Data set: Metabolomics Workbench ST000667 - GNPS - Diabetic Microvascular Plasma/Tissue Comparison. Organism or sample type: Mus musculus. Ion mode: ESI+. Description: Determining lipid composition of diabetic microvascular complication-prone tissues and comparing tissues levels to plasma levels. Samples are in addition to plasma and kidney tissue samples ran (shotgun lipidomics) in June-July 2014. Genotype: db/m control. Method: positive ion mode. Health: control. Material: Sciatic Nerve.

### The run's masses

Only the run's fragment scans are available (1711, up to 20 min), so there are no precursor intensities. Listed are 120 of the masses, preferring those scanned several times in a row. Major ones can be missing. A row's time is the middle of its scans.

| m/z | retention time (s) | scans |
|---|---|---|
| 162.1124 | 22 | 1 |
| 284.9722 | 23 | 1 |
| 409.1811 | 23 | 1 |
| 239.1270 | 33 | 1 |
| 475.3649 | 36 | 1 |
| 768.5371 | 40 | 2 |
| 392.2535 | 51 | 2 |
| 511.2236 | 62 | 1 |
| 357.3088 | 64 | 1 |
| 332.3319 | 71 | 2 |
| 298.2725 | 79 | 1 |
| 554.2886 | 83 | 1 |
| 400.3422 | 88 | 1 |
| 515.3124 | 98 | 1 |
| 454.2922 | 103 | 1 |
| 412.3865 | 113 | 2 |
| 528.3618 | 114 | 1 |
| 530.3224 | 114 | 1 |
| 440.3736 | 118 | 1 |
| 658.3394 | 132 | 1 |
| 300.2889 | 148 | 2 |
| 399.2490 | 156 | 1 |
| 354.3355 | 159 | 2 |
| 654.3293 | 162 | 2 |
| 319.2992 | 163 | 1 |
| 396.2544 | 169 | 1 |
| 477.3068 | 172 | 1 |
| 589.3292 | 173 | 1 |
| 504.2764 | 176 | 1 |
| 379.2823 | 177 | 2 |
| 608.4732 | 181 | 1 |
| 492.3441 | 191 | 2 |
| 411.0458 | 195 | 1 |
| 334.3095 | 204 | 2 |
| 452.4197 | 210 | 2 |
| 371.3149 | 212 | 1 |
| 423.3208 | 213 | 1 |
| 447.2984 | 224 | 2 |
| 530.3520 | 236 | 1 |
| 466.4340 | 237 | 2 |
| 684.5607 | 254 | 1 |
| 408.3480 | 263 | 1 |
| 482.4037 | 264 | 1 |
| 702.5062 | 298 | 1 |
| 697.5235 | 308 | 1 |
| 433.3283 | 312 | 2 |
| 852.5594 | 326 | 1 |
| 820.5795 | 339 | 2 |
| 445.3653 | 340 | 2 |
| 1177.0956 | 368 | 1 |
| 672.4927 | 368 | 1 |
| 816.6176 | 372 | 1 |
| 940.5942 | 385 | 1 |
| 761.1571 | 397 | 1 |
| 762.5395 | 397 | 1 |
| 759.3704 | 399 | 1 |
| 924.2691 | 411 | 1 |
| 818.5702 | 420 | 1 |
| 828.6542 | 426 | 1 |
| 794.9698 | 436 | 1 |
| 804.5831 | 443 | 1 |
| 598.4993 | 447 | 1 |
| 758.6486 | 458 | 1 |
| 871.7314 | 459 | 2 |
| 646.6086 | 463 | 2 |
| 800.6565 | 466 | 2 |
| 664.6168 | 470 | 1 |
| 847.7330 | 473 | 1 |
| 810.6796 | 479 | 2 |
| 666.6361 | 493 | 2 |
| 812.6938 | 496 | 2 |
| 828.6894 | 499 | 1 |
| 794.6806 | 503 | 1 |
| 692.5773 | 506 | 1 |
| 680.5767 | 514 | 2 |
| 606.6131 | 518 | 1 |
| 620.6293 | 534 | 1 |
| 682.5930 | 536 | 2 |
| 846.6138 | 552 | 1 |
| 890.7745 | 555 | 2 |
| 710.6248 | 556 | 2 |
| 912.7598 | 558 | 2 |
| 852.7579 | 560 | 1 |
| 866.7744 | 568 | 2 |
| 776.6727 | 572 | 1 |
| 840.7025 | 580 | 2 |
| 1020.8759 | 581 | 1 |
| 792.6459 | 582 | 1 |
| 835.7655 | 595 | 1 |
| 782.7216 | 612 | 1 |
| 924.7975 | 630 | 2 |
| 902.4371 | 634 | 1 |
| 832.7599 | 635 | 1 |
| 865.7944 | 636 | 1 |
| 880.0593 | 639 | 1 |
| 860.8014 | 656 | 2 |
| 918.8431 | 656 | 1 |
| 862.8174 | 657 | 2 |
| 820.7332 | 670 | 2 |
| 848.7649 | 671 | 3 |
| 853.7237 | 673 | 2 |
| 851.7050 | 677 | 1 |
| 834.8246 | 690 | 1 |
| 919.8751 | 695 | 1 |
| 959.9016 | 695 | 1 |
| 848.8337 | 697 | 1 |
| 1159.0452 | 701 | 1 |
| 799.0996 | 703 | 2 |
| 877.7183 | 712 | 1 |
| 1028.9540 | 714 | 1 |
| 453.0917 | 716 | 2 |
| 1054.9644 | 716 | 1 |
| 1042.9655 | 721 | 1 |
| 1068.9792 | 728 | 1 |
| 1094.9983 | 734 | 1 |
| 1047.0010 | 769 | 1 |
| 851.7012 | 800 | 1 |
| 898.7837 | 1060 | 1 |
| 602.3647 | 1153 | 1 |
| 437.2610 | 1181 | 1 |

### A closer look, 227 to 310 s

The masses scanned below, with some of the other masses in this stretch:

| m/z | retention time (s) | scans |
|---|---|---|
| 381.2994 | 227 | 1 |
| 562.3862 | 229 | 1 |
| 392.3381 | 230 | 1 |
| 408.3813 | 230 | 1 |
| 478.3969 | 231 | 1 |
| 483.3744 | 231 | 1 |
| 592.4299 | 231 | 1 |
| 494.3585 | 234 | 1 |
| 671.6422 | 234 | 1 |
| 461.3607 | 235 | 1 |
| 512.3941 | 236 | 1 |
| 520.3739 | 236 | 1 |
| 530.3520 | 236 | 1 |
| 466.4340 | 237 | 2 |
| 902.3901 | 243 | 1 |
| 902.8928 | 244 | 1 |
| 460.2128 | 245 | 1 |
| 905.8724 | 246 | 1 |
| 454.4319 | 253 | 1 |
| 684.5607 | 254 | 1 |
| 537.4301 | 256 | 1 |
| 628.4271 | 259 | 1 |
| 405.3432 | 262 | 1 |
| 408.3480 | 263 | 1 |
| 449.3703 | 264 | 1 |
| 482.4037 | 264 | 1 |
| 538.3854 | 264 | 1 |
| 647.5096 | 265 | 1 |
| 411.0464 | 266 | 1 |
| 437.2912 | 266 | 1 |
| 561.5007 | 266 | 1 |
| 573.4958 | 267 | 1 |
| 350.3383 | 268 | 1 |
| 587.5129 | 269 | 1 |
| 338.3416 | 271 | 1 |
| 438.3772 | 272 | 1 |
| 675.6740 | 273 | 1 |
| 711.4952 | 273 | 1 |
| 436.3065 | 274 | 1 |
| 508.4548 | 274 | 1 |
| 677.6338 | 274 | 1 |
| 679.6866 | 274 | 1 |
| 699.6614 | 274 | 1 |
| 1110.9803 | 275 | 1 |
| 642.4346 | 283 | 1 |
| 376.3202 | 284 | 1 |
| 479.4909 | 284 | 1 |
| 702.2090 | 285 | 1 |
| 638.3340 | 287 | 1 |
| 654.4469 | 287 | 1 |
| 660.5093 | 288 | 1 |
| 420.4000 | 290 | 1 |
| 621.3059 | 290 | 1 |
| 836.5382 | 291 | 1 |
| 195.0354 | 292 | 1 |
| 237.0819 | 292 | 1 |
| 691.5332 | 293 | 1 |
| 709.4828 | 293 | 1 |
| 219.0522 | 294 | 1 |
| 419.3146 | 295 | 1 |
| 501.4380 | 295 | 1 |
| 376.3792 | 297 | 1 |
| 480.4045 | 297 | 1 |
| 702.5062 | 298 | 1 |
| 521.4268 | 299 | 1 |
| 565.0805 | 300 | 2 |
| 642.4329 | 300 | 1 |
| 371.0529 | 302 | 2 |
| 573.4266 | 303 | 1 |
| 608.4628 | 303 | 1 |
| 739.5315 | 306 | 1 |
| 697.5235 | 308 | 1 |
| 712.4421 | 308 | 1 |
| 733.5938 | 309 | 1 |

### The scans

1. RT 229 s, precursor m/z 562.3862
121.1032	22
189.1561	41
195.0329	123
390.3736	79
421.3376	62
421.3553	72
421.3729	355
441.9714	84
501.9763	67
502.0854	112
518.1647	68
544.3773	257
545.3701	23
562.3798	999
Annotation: LPE 24:2, C29H56NO7P, [M+H]+; lysophosphatidylethanolamine by its class-specific fragments. The chain is known only by its carbons and double bonds.
Annotated peaks: 390.3736: C26H48NO+; 544.3773: C29H55NO6P+

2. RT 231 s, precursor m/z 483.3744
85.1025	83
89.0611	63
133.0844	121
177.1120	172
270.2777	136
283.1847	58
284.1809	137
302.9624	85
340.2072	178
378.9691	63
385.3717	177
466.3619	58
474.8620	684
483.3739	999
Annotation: Fragments with one fitting formula: 89.0611 C4H9O2+, 85.1025 C6H13+. Formula: undetermined. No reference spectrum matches.

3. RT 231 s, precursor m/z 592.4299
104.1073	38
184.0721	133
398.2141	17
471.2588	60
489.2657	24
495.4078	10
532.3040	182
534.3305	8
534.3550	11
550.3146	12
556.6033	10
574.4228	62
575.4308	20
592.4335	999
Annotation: [M+H]+ of LPC 23:1, C31H62NO7P (rule-based lipid annotation). The chain is known only by its carbons and double bonds.
Annotated peaks: 104.1073: C5H14NO+; 534.3550: C27H53NO7P+; 574.4228: C31H61NO6P+; 592.4335: precursor

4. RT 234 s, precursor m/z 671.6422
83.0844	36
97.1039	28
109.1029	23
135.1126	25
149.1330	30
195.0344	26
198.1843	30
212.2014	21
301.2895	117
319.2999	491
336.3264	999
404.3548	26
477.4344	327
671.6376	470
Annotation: The ion is C44H83N2O2+. (p = 0.98).
Annotated peaks: 301.2895: C22H37+; 319.2999: C22H39O+; 336.3264: C22H42NO+

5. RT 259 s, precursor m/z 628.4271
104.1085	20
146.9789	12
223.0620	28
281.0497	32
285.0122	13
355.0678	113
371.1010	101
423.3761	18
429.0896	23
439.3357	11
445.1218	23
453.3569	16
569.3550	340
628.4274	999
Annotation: Likely formula C32H64NO7P ([M+Na]+, ion C32H64NNaO7P+). (p = 0.89). Likely class: Glycerophospholipids.
Annotated peaks: 569.3550: C29H55NaO7P+; 628.4274: precursor

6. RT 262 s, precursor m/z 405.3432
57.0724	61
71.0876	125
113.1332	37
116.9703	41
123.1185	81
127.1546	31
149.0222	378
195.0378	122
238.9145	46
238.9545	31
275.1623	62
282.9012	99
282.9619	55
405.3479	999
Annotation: Fragments with one fitting formula: 113.1332 C8H17+. Formula: undetermined. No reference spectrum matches.

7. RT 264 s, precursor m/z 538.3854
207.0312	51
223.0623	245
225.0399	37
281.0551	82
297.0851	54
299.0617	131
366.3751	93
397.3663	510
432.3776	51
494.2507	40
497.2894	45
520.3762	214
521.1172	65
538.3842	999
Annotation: Lipid: LPE 22:0 (C27H56NO7P, [M+H]+). Branching and the place of the chain on the backbone are not determined.
Annotated peaks: 366.3751: C24H48NO+; 397.3663: C25H49O3+; 520.3762: C27H55NO6P+; 538.3842: precursor

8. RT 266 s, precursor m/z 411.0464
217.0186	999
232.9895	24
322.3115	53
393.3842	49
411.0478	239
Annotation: Candidate ion formulas, none certain: C16H15N2O9S+ 0.13. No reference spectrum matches.

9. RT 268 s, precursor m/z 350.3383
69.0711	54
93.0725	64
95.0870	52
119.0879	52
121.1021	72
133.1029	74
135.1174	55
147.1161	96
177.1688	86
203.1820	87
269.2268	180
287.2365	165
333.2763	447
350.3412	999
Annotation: Fragments with one fitting formula: 135.1174 C10H15+, 121.1021 C9H13+, 69.0711 C5H9+. Formula: undetermined. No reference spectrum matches.

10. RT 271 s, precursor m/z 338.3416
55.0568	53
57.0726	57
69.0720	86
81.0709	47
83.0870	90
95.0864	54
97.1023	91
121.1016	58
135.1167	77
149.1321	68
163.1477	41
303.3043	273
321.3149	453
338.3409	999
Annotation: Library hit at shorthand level: FA 22:1 amide | C22H43NO | [M+H]+. Compound class: fatty acid amide.
Annotated peaks: 81.0709: C6H9+; 83.0870: C6H11+; 95.0864: C7H11+; 97.1023: C7H13+; 121.1016: C9H13+; 135.1167: C10H15+; 149.1321: C11H17+; 163.1477: C12H19+; 303.3043: C22H39+; 321.3149: C22H41O+; 338.3409: precursor

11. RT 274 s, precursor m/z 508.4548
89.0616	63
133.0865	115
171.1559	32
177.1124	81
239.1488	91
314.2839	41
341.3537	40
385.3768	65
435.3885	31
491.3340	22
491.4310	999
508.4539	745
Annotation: Tentatively 2-[2-[2-[2-(2-octadecoxyethoxy)ethoxy]ethoxy]ethoxy]ethanol, CCCCCCCCCCCCCCCCCCOCCOCCOCCOCCOCCO or a related isomer (C28H58O6, [M+NH4]+). (p = 0.52). Likely class: Organooxygen compounds.
Annotated peaks: 239.1488: C10H23O6+; 491.4310: C28H59O6+; 508.4539: precursor

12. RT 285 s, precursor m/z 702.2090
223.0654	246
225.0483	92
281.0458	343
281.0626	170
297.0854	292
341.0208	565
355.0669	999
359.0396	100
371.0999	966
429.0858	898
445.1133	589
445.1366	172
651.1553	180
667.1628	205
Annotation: Reads as siloxane background ion. (p = 0.95)

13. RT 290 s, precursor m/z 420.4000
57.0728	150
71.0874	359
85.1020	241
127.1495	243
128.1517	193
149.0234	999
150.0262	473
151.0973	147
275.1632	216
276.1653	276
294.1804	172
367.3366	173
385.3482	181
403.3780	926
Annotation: Likely formula C24H50O4 ([M+NH4]+, ion C24H54NO4+).

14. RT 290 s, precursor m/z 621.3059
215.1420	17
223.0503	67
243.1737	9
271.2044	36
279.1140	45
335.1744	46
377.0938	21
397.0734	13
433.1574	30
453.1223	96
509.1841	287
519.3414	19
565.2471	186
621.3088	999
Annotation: Likely formula C33H50O7P2 ([M+H]+, ion C33H51O7P2+). (p = 0.93). Likely class: Benzene and substituted derivatives.
Annotated peaks: 215.1420: C15H19O+; 223.0503: C4H17O6P2+; 271.2044: C19H27O+; 335.1744: C12H33O6P2+; 377.0938: C15H23O7P2+; 433.1574: C19H31O7P2+; 453.1223: C21H27O7P2+; 509.1841: C25H35O7P2+; 565.2471: C29H43O7P2+; 621.3088: precursor

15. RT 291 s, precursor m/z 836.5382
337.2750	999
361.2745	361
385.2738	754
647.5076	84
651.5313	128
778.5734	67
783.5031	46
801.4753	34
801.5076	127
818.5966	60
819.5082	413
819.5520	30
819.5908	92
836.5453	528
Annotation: Likely formula C46H75O10P ([M+NH4]+, ion C46H79NO10P+). (p = 0.97). Likely class: Glycerophospholipids.
Annotated peaks: 337.2750: C21H37O3+; 361.2745: C23H37O3+; 783.5031: C46H72O8P+; 801.5076: C46H74O9P+; 836.5453: precursor

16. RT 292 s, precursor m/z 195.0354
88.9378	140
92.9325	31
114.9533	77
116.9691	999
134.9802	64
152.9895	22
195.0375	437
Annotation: Reads as inorganic or metal-containing ion. (p = 0.80)

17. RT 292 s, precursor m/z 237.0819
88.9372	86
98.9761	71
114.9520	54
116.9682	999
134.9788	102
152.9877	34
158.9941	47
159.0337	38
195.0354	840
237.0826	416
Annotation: Reads as inorganic or metal-containing ion. (p = 0.93)

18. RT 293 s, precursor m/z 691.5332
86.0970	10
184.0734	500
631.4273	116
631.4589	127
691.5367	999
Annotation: Likely the lipid SM 32:1;O3 (C37H75N2O7P, [M+H]+). (p = 0.71).
Annotated peaks: 184.0734: C5H15NO4P+; 691.5367: precursor

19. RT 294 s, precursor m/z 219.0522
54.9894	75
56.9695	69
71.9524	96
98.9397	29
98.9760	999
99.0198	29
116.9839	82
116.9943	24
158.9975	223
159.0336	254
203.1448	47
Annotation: Reads as metal adduct ion. (p = 0.60)

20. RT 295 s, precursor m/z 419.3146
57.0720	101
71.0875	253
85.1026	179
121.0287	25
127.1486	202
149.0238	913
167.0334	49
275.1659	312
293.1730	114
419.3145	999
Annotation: Likely Diisononyl phthalate, CC(C)CCCCCCOC(=O)c1ccccc1C(=O)OCCCCCCC(C)C or a close isomer (C26H42O4, [M+H]+). (p = 0.76). Likely class: Benzene and substituted derivatives.
Annotated peaks: 127.1486: C9H19+; 149.0238: C8H5O3+; 167.0334: C8H7O4+; 275.1659: C17H23O3+; 419.3145: precursor

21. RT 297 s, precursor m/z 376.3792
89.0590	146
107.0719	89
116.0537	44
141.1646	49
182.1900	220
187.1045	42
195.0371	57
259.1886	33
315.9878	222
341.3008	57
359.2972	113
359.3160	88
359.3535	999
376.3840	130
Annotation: Best ion formula, uncertain: C22H50NO3+. A better scan would help confirm this. (p = 0.82).
Annotated peaks: 141.1646: C10H21+; 182.1900: C12H24N+; 359.3535: C22H47O3+

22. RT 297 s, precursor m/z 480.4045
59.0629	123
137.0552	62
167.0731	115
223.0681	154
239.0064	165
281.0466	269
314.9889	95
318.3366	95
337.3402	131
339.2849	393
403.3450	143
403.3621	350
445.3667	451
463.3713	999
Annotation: Best ion formula, uncertain: C29H54NO4+. A better scan would help confirm this.

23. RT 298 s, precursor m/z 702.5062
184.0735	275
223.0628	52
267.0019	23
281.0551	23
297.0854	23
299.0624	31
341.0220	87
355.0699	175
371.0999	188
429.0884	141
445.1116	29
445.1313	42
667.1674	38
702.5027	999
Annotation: Fragments are those of a phosphatidylcholine. Mass fits PC 30:2, C38H72NO8P, as [M+H]+. Sum composition; the individual chains are not resolved.
Annotated peaks: 184.0735: C5H15NO4P+; 223.0628: C14H9NO2+•; 702.5027: precursor

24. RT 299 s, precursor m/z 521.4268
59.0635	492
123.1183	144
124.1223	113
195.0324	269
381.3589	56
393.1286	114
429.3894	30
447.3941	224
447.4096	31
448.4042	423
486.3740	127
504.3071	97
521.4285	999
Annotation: Best ion formula, uncertain: C31H57N2O4+. This ion alone may not settle the call.

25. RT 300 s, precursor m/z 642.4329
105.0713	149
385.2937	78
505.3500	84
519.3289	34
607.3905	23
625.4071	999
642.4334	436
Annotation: Best ion formula, uncertain: C38H60NO7+. (p = 0.51).
Structure candidates for C38H56O7 [M+NH4]+, most likely first: CCCCCCCCCCCCCCCC(=O)OCC(O)C1OC(c2ccc(C)cc2)OC2COC(c3ccc(C)cc3)OC21 (in silico) (0.10); none of these (0.90)
Annotated peaks: 105.0713: C8H9+; 385.2937: C22H41O5+; 505.3500: C30H49O6+; 625.4071: C38H57O7+; 642.4334: precursor

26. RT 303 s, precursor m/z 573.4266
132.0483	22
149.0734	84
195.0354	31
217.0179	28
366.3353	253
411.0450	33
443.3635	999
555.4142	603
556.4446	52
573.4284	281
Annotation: Likely formula C31H60N2O5S ([M+H]+, ion C31H61N2O5S+). (p = 0.95). Likely class: Fatty Acyls.
Structure candidates for C31H60N2O5S [M+H]+, most likely first: CCCCCCCCCCCCCCCCCCCC(=O)SCCNC(=O)CCNC(=O)C(O)C(C)(C)CO (in silico) (0.21); none of these (0.79)
Annotated peaks: 149.0734: C5H13N2OS+; 366.3353: C23H44NO2+; 443.3635: C28H47N2O2+; 573.4284: precursor

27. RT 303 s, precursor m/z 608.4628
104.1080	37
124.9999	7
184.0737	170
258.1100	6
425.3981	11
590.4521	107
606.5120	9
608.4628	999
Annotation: lysophosphatidylcholine; LPC 24:0; C32H66NO7P; [M+H]+. The spectrum gives chain length, not branching or attachment site.
Annotated peaks: 104.1080: C5H14NO+; 124.9999: C2H6O4P+; 184.0737: C5H15NO4P+; 425.3981: C27H53O3+; 590.4521: C32H65NO6P+; 608.4628: precursor

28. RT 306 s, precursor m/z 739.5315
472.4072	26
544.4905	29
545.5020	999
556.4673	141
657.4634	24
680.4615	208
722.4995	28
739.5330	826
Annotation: A weak lead: SM 34:2;O3, C39H77N2O7P, [M+Na]+. (p = 0.83).
Annotated peaks: 680.4615: C36H68NNaO7P+; 739.5330: precursor

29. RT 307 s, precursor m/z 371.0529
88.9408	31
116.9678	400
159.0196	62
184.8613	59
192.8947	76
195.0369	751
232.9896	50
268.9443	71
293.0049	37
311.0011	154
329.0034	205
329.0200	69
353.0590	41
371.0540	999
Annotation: Reads as metal adduct ion. (p = 0.78)

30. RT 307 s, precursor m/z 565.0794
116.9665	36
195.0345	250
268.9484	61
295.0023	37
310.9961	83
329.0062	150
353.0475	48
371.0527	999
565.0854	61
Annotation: Candidate ion formulas, none certain: C16H27N2O16P2+ 0.14. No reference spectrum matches.

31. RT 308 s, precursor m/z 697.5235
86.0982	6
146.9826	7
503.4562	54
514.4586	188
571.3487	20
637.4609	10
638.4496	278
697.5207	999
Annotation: Candidate ion formulas, none certain: C37H75N2NaO6P+ 0.15. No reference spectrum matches.

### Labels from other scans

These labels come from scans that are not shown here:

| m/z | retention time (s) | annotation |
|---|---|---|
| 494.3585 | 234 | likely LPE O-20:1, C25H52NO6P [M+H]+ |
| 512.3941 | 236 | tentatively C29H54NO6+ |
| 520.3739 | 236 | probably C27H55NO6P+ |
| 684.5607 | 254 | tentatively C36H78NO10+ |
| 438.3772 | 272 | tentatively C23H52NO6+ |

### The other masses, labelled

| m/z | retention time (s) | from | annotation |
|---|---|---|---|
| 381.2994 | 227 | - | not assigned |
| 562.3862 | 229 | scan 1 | LPE 24:2, C29H56NO7P [M+H]+ |
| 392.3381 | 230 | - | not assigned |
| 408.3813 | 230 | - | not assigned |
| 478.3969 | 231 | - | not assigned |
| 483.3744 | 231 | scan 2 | not assigned |
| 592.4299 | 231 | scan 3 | LPC 23:1, C31H62NO7P [M+H]+ |
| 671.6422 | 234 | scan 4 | C44H83N2O2+ |
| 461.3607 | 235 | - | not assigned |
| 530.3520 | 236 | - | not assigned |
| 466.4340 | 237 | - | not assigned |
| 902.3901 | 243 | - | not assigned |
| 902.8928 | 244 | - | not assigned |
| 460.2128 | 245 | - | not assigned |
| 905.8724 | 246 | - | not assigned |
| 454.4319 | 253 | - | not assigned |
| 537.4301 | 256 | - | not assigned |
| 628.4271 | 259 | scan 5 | probably C32H64NO7P [M+Na]+ |
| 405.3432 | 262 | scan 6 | not assigned |
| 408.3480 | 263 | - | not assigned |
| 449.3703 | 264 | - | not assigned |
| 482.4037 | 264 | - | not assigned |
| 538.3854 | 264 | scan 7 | LPE 22:0, C27H56NO7P [M+H]+ |
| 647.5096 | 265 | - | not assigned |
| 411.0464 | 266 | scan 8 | not assigned |
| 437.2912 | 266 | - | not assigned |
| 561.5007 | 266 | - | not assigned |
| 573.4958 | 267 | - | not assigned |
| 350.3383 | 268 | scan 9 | not assigned |
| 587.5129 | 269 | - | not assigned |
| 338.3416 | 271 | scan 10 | putatively FA 22:1 amide, C22H43NO [M+H]+, usually a lab contaminant |
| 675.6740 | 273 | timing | probably [2M+H]+ of the molecule that gives 338.3416 (putatively FA 22:1 amide), usually a lab contaminant |
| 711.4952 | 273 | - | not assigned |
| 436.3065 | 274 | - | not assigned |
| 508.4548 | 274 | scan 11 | tentatively 2-[2-[2-[2-(2-octadecoxyethoxy)ethoxy]ethoxy]ethoxy]ethanol or an isomer, C28H58O6 [M+NH4]+, usually a lab contaminant |
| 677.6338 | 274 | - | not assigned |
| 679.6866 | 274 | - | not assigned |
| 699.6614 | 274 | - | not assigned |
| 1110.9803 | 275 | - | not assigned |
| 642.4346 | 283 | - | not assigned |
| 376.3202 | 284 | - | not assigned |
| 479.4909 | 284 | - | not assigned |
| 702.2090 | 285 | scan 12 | probably a siloxane background ion |
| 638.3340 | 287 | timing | probably [M+NH4]+ of the molecule that gives 621.3059 (C33H50O7P2) |
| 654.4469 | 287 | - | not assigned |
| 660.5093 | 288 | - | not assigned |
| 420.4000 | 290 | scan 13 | probably C24H50O4 [M+NH4]+ |
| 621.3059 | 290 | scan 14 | probably C33H50O7P2 [M+H]+ |
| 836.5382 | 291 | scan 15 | probably C46H75O10P [M+NH4]+ |
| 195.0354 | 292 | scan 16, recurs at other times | probably an inorganic or metal-containing ion (perhaps background, or a peak's tail) |
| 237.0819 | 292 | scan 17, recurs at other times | probably an inorganic or metal-containing ion (perhaps background, or a peak's tail) |
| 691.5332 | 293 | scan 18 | likely SM 32:1;O3, C37H75N2O7P [M+H]+ |
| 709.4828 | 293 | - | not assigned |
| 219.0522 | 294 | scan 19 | probably a metal adduct ion |
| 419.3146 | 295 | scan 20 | likely Diisononyl phthalate or an isomer, C26H42O4 [M+H]+, usually a lab contaminant |
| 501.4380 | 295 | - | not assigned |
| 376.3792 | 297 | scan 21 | tentatively C22H50NO3+ |
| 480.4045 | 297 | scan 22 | tentatively C29H54NO4+ |
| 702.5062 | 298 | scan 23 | PC 30:2, C38H72NO8P [M+H]+ |
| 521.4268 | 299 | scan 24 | tentatively C31H57N2O4+ |
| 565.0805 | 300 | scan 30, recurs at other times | not assigned (perhaps background, or a peak's tail) |
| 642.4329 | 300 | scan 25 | tentatively C38H60NO7+ |
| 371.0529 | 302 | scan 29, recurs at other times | probably a metal adduct ion (perhaps background, or a peak's tail) |
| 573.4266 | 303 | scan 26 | probably C31H60N2O5S [M+H]+ |
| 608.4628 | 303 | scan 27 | LPC 24:0, C32H66NO7P [M+H]+ |
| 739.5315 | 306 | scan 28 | tentatively SM 34:2;O3, C39H77N2O7P [M+Na]+ |
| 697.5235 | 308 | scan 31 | not assigned |
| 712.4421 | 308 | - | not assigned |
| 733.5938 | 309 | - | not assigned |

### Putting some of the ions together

- At 271 s, 2 masses probably come from one molecule, putatively FA 22:1 amide (C22H43NO), usually a lab contaminant: 338.3416 [M+H]+ and 675.6740 [2M+H]+.
- At 290 s, 2 masses probably come from one molecule, C33H50O7P2: 621.3059 [M+H]+ and 638.3340 [M+NH4]+.